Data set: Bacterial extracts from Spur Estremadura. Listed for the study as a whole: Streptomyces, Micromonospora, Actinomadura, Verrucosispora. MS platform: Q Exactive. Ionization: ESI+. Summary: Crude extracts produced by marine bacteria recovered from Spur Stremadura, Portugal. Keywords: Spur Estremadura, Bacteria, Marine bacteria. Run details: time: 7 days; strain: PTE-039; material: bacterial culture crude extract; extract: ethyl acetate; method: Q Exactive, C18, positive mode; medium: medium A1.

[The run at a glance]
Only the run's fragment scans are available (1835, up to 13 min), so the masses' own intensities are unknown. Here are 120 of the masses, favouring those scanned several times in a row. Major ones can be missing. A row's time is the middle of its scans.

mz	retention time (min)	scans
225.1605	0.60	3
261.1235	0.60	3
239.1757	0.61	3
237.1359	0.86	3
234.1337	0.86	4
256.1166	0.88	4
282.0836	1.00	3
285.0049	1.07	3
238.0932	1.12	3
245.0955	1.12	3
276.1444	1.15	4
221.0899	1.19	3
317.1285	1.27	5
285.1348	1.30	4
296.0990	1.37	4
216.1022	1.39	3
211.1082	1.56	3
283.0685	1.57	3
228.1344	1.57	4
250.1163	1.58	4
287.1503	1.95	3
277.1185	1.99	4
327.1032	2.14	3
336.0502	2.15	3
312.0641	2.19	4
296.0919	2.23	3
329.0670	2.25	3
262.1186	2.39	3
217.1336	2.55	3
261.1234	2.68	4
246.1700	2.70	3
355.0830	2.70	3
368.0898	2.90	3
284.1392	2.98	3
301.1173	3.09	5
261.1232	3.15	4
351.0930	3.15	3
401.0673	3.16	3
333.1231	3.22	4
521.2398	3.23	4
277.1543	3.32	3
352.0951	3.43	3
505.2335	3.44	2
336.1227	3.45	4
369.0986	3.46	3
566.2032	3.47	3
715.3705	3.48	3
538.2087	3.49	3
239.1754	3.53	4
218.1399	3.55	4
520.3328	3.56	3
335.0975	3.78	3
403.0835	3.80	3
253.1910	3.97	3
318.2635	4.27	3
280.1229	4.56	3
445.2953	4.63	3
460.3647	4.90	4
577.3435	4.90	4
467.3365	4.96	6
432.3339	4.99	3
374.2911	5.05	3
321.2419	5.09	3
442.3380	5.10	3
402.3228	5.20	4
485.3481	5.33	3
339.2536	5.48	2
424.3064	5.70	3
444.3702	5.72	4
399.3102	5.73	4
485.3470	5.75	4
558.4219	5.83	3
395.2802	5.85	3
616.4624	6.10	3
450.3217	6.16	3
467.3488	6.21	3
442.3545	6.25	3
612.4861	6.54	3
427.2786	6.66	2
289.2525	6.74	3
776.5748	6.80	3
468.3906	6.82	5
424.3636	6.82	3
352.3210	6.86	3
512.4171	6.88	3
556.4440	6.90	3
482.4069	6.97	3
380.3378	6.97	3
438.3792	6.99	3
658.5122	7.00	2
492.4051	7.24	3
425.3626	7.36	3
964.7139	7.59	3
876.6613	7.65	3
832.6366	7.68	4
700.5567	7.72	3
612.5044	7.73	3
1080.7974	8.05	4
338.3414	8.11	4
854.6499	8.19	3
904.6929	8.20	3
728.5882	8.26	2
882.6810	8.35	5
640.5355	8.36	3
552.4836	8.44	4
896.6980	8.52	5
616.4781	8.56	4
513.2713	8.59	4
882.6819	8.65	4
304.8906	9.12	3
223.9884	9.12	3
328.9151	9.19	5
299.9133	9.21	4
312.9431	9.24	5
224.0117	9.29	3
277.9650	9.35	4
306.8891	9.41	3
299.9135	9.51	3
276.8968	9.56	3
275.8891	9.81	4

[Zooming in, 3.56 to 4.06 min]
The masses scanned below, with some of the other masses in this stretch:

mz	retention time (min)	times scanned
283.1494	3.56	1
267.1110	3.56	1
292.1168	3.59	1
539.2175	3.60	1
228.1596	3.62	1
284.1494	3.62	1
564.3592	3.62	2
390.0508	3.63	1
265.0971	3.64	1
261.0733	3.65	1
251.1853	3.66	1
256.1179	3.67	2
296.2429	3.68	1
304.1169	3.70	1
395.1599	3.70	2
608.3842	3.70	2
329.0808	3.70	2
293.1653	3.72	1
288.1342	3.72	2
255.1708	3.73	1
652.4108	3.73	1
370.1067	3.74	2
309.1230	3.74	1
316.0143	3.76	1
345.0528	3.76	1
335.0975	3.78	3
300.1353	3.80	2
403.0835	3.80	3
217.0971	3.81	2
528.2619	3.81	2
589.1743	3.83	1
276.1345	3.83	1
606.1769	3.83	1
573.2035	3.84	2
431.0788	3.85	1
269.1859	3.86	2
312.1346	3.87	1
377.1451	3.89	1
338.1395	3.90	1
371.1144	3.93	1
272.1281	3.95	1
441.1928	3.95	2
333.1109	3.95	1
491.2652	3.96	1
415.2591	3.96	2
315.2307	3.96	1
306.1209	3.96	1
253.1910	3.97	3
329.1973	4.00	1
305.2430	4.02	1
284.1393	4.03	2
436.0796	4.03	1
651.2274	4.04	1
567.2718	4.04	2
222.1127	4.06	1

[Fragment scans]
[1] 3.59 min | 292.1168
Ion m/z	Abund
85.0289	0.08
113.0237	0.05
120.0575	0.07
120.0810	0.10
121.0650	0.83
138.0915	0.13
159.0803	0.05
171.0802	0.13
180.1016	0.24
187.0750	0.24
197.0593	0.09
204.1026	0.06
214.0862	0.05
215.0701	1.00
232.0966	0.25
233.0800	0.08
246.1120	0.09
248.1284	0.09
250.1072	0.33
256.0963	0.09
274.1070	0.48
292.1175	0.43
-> Composition C15H18NO5+; not identified further.

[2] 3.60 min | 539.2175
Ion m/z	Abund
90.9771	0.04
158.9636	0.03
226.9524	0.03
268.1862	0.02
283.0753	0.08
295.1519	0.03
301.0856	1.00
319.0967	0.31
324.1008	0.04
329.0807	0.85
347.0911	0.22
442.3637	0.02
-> Tentative formulas, best first: C24H35N4O8S+, score 0.13. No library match.

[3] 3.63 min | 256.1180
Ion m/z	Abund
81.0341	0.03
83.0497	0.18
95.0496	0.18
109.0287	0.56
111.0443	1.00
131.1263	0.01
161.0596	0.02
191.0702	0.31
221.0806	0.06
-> Composition C12H18NO5+; not identified further.

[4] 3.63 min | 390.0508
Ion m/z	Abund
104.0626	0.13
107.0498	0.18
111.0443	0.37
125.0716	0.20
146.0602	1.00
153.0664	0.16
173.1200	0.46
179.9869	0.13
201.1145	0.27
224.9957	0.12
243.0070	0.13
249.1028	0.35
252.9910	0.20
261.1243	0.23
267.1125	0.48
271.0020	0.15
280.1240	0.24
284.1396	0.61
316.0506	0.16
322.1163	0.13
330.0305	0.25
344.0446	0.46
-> Neutral losses: CH2O2 to 344.0446, C2H4O2 to 330.0305, C2H2O3 to 316.0506. Low-mass fragments fit 153.0664 C7H9N2O2+, 125.0716 C6H9N2O+, 111.0443 C6H7O2+, 107.0498 C7H7O+. No formula scored well. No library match.

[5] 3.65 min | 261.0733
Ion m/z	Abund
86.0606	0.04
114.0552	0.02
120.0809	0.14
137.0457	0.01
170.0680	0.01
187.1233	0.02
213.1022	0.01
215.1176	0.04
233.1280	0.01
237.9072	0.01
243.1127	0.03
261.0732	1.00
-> Low-mass fragments fit 114.0552 C5H8NO2+, 86.0606 C4H8NO+. No formula scored well. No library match.

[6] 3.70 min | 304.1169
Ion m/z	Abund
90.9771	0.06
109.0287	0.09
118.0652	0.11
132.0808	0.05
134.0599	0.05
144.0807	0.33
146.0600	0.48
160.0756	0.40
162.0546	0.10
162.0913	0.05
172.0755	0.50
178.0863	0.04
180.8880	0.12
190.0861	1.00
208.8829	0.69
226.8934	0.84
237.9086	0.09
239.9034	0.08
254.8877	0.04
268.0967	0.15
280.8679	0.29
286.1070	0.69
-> Neutral losses: H2O to 286.1070, 2 H2O to 268.0967, C5H8O4 to 172.0755. Low-mass fragments fit 144.0807 C10H10N+, 118.0652 C8H8N+, 109.0287 C6H5O2+. No formula scored well. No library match.

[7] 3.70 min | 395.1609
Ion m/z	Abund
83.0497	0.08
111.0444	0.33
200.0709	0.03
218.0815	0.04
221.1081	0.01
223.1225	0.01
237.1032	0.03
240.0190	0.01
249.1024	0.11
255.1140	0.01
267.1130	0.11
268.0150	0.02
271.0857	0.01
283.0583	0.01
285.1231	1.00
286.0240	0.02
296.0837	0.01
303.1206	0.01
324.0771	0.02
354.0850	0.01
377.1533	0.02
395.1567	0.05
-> Neutral losses: C6H10O4 to 249.1024. Low-mass fragments fit 111.0444 C6H7O2+, 83.0497 C5H7O+. Tentative formulas, best first: C22H23N2O5+, score 0.65. The first would be C22H22N2O5 as [M+H]+. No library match.

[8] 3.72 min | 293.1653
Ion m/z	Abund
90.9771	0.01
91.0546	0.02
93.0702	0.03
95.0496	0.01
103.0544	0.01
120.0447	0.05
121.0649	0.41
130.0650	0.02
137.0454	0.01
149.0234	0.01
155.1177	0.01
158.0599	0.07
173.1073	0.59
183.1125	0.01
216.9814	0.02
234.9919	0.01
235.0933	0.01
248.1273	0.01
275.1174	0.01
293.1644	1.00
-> Composition C19H21N2O+; not identified further.

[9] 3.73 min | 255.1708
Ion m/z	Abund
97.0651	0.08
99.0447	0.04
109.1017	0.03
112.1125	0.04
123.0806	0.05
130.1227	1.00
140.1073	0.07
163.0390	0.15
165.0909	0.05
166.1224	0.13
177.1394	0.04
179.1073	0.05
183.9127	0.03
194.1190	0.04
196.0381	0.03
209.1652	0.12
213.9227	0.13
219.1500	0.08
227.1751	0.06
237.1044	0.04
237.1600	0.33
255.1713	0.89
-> Ion formula probably C13H23N2O3+.

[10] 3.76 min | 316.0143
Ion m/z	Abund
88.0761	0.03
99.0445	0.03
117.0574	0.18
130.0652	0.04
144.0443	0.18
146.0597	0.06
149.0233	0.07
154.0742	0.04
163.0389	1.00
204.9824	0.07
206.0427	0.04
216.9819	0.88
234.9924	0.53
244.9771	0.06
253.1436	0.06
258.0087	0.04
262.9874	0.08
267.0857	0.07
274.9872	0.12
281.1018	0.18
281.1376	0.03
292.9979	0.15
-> Likely calcium adduct ion: CaC10H13N2O5Cl+.

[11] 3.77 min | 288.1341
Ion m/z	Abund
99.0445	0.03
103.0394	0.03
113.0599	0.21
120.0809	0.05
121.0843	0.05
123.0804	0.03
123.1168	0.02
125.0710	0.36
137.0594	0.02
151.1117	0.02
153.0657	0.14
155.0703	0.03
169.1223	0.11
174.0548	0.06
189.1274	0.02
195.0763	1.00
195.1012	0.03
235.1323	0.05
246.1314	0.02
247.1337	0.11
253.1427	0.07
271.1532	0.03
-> Ion formula probably C15H18N3O3+.

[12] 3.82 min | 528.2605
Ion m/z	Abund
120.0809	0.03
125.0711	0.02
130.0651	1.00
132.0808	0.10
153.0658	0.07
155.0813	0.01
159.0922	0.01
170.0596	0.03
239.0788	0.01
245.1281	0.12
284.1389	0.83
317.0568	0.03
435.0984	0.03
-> Composition C30H34N5O4+; not identified further. Likely class: Carboxylic acids and derivatives.

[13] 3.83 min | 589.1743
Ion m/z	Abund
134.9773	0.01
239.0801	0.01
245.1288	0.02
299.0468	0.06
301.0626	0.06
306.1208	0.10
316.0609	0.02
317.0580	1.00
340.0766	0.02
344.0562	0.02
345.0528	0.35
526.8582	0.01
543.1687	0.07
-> No formula scored well. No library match.

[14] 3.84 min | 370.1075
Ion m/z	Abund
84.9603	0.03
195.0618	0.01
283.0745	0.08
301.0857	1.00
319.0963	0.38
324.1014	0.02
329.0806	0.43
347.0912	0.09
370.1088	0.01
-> Formula only (level 4): ion C23H16NO4+; adduct uncertain.

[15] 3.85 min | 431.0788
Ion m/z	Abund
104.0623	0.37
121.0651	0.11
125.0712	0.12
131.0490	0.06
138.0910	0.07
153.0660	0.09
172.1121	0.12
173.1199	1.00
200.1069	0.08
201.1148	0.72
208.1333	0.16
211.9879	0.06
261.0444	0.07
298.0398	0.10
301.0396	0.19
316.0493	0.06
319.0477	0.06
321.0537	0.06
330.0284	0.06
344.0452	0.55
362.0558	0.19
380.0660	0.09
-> Low-mass fragments fit 172.1121 C12H14N+, 153.0660 C7H9N2O2+, 125.0712 C6H9N2O+, 121.0651 C8H9O+. No formula scored well. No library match.

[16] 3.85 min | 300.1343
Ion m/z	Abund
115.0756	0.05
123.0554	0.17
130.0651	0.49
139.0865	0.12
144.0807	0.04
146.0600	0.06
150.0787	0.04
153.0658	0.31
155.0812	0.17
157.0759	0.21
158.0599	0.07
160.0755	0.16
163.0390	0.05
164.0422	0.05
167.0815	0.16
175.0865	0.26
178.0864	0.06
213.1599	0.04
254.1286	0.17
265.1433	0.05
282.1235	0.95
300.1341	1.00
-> Likely formula C16H17N3O3 ([M+H]+, ion C16H18N3O3+).
Candidates for C16H17N3O3 [M+H]+, with the chance of each: O=C1C2CC3(O)c4ccccc4NC3N2C(=O)C2CCCN12: 0.15; other: 0.85

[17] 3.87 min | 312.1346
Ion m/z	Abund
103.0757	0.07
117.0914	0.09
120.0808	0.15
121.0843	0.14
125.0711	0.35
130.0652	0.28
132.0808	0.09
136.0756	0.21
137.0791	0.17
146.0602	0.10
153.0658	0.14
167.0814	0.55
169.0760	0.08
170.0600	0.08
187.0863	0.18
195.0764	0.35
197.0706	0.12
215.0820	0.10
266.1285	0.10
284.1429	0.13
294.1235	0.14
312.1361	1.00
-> Likely formula C17H17N3O3 ([M+H]+, ion C17H18N3O3+).

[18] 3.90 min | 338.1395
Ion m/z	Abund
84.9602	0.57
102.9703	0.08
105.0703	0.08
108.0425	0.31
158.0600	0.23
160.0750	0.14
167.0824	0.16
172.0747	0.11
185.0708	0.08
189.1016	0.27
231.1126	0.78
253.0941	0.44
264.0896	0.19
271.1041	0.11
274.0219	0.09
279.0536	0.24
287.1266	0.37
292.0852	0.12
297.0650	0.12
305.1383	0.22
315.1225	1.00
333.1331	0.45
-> Low-mass fragments fit 105.0703 C8H9+. No formula scored well. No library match.

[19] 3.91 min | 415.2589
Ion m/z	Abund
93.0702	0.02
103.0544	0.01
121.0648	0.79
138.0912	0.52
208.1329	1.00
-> Composition C24H35N2O4+; not identified further. Likely class: Phenols.

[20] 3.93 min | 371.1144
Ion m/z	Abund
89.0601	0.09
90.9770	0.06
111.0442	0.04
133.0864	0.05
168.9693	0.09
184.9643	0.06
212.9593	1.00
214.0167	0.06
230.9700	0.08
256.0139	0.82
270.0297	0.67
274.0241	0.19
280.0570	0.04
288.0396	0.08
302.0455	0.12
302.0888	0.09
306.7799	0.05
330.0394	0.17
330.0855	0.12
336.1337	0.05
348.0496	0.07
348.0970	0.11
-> Likely iron adduct ion: FeC16H27O6+.

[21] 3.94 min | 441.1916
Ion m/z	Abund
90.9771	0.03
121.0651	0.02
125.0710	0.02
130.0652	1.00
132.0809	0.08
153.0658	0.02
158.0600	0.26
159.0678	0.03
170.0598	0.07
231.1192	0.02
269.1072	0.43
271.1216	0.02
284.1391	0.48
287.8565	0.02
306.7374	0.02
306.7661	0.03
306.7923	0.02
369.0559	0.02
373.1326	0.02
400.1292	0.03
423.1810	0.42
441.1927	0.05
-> Composition C26H25N4O3+; not identified further. Likely class: Carboxylic acids and derivatives.

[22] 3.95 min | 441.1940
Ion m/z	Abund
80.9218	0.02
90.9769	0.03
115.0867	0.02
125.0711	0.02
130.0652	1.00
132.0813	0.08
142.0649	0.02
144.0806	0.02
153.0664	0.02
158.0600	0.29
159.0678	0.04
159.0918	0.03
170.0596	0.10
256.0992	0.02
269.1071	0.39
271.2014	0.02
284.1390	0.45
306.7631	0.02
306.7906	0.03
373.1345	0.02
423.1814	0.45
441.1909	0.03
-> Composition C26H25N4O3+; not identified further. Likely class: Carboxylic acids and derivatives.

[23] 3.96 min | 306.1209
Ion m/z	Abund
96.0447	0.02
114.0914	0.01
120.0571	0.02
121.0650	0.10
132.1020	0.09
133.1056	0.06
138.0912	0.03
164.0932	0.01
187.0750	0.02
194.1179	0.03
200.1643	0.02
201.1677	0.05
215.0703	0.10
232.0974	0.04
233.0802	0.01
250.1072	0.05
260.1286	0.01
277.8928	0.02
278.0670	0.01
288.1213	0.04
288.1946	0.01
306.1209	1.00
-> [M+Na]+ of C16H17N3O2: cyclo(L-Trp-L-Pro), O=C1NC(Cc2c[nH]c3ccccc23)C(=O)N2CCCC12, or an isomer much like it. Likely class: Carboxylic acids and derivatives. This ion alone may not settle the call.

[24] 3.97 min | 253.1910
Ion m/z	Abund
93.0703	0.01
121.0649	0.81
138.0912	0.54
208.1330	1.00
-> Composition C14H25N2O2+; not identified further. Likely class: Phenols.

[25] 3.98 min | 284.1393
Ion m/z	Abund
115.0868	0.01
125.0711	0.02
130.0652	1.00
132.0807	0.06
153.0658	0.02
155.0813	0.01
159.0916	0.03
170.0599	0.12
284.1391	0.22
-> Comes out with scan 23, and together they fit one molecule, C16H17N3O2, as [M+Na]+ there and [M+H]+ here. Level 2: cyclo(L-Trp-L-Pro) | C16H17N3O2 | [M+H]+ | C1CC2C(=O)NC(Cc3c[nH]c4ccccc34)C(=O)N2C1. (Organic acids and derivatives / Carboxylic acids and derivatives)

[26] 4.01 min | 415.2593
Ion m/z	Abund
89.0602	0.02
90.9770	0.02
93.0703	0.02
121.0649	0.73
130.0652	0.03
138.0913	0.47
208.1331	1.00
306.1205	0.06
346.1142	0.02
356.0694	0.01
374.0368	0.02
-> Composition C24H35N2O4+; not identified further. Likely class: Phenols.

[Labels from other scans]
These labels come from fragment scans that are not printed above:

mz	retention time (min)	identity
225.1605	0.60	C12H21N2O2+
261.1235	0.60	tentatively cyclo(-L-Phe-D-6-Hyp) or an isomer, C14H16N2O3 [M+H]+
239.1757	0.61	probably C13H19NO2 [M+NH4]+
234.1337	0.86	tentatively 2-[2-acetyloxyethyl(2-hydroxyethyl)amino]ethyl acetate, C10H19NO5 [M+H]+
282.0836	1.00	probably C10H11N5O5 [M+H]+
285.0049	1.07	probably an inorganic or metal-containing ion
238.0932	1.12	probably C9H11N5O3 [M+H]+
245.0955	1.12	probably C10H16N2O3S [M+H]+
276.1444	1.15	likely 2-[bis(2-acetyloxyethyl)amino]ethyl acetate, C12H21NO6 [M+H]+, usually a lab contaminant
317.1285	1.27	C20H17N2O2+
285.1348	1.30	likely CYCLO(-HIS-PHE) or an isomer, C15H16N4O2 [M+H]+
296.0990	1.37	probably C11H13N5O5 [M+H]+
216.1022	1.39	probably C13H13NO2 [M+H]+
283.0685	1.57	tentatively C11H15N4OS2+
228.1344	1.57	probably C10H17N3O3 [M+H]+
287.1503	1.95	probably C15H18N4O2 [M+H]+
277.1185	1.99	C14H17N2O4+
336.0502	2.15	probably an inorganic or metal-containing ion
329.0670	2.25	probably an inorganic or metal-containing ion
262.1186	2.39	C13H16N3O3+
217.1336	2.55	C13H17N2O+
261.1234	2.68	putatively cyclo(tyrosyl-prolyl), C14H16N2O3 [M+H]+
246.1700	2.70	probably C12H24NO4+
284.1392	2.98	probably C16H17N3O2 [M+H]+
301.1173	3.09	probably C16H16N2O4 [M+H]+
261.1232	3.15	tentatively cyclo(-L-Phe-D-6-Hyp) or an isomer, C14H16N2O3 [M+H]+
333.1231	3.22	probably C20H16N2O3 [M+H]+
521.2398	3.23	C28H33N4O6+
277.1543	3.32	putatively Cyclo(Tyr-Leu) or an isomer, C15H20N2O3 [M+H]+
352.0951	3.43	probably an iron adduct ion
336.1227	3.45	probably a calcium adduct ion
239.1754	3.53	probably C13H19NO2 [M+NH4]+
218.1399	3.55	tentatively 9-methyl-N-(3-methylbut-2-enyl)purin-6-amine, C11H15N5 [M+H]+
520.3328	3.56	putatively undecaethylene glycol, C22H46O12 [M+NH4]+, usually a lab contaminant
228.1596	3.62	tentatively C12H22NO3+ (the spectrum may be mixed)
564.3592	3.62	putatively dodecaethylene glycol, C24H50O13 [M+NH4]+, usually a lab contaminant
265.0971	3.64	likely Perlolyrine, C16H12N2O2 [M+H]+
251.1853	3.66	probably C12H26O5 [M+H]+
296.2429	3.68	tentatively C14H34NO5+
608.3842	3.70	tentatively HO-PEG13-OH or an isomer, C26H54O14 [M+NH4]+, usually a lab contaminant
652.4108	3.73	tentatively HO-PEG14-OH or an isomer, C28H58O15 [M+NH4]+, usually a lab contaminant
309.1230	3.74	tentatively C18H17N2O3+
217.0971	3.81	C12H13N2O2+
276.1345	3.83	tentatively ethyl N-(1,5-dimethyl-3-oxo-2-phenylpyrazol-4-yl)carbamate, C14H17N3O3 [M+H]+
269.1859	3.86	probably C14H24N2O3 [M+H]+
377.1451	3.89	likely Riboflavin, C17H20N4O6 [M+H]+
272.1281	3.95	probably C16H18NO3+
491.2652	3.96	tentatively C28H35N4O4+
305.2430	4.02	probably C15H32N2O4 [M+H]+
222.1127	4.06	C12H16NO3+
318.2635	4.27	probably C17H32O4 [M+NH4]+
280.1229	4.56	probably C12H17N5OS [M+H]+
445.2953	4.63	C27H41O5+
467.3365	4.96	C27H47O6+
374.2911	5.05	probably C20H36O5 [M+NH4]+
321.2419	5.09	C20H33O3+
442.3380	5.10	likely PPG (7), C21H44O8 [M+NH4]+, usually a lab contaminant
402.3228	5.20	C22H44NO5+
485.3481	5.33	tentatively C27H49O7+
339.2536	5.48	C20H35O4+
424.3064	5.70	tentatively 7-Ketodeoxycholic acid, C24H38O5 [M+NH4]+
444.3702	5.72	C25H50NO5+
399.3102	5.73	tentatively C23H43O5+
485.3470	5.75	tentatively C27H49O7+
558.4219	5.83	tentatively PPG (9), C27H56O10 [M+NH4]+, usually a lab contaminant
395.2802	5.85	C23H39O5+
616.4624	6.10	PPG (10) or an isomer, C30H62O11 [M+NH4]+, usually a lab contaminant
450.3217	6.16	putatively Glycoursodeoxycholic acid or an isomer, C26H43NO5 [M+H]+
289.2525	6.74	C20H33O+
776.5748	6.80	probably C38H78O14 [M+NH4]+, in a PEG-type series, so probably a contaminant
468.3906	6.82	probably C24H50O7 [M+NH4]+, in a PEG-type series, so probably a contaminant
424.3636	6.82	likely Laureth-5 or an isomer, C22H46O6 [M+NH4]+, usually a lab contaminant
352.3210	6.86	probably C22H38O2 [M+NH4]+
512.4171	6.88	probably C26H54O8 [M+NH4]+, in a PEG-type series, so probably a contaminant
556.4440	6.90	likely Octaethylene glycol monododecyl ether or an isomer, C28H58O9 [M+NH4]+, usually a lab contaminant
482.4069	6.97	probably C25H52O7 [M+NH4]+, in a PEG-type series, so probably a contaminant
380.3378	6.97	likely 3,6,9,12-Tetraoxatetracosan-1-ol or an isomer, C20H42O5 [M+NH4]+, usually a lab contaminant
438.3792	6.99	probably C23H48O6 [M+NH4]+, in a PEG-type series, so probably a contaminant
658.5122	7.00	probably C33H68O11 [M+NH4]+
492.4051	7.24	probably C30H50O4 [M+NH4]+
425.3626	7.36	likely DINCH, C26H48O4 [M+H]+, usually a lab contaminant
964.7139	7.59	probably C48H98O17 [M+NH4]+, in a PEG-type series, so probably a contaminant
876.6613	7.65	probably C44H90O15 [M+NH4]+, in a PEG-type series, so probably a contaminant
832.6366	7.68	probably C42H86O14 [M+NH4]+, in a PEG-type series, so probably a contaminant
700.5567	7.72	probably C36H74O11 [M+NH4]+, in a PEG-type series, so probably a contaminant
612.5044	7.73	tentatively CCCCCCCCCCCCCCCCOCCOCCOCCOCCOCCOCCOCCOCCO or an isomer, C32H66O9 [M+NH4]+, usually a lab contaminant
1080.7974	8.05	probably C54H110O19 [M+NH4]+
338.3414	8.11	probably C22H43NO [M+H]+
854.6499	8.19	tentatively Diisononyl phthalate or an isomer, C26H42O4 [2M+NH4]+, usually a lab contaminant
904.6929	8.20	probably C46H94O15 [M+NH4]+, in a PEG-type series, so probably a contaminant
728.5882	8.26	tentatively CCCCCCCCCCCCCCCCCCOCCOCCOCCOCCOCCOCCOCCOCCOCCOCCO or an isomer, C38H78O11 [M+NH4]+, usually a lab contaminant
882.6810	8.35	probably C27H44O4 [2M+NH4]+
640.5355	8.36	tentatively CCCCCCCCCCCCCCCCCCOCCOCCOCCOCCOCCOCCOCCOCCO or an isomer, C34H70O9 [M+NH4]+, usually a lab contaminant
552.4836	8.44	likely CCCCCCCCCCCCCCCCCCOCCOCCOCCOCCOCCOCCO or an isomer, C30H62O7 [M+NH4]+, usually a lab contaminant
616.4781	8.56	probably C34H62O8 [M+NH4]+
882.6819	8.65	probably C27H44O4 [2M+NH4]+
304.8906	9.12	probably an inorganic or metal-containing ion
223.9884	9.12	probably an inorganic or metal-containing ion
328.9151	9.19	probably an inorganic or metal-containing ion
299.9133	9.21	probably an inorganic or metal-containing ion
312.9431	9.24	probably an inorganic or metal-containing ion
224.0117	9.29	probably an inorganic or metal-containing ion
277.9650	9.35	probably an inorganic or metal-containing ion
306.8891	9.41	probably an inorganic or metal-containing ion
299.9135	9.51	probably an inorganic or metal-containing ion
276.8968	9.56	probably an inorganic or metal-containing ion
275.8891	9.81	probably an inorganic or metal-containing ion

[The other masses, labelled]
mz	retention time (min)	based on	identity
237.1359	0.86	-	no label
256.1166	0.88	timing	probably [M+Na]+ of the molecule that gives 234.1337 (C10H19NO5)
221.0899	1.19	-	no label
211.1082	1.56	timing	probably [M+H-NH3]+ of the molecule that gives 228.1344 (C10H17N3O3)
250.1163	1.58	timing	probably [M+Na]+ of the molecule that gives 228.1344 (C10H17N3O3)
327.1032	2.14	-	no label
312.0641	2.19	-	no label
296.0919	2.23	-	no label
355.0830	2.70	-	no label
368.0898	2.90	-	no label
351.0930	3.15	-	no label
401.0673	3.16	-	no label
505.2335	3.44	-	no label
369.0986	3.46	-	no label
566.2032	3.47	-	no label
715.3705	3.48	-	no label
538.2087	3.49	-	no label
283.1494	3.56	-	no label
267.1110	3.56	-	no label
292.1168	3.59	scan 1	C15H18NO5+
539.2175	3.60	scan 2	no label
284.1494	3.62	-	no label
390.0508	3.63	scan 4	no label
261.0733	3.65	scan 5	no label
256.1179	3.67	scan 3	C12H18NO5+
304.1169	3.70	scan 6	no label
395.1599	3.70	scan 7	no label
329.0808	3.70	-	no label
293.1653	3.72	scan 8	C19H21N2O+
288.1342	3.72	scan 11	tentatively C15H18N3O3+
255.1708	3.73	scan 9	tentatively C13H23N2O3+
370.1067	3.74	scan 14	C23H16NO4+
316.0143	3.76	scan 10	probably a calcium adduct ion
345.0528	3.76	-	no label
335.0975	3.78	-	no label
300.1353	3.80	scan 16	probably C16H17N3O3 [M+H]+
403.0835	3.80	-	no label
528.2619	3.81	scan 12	C30H34N5O4+
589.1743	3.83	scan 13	no label
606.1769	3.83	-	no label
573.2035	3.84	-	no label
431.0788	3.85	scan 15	no label
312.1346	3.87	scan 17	probably C17H17N3O3 [M+H]+
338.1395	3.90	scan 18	no label
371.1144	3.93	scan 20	probably an iron adduct ion
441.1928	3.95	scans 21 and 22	C26H25N4O3+
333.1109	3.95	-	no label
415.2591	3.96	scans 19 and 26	C24H35N2O4+
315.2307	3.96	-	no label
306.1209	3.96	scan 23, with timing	probably [M+Na]+ of the molecule that gives 284.1393 (putatively cyclo(L-Trp-L-Pro))
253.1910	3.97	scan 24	C14H25N2O2+
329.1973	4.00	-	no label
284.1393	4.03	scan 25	putatively cyclo(L-Trp-L-Pro), C16H17N3O2 [M+H]+
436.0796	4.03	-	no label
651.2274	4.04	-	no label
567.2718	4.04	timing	probably [2M+H]+ of the molecule that gives 284.1393 (putatively cyclo(L-Trp-L-Pro))
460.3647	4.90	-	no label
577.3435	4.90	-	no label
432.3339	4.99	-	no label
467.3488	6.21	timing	probably [M+NH4]+ of the molecule that gives 450.3217 (putatively Glycoursodeoxycholic acid or an isomer)
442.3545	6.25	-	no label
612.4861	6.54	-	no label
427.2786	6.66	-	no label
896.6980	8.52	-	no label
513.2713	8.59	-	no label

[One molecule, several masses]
- At 0.86 min, 2 masses probably come from one molecule, tentatively 2-[2-acetyloxyethyl(2-hydroxyethyl)amino]ethyl acetate (C10H19NO5): 234.1337 [M+H]+ and 256.1166 [M+Na]+.
- At 1.57 min, 3 masses probably come from one molecule, C10H17N3O3: 228.1344 [M+H]+, 250.1163 [M+Na]+ and 211.1082 [M+H-NH3]+.
- At 4.03 min, 3 masses probably come from one molecule, putatively cyclo(L-Trp-L-Pro) (C16H17N3O2): 284.1393 [M+H]+, 306.1209 [M+Na]+ and 567.2718 [2M+H]+.
- At 6.16 min, 2 masses probably come from one molecule, putatively Glycoursodeoxycholic acid or an isomer (C26H43NO5): 450.3217 [M+H]+ and 467.3488 [M+NH4]+.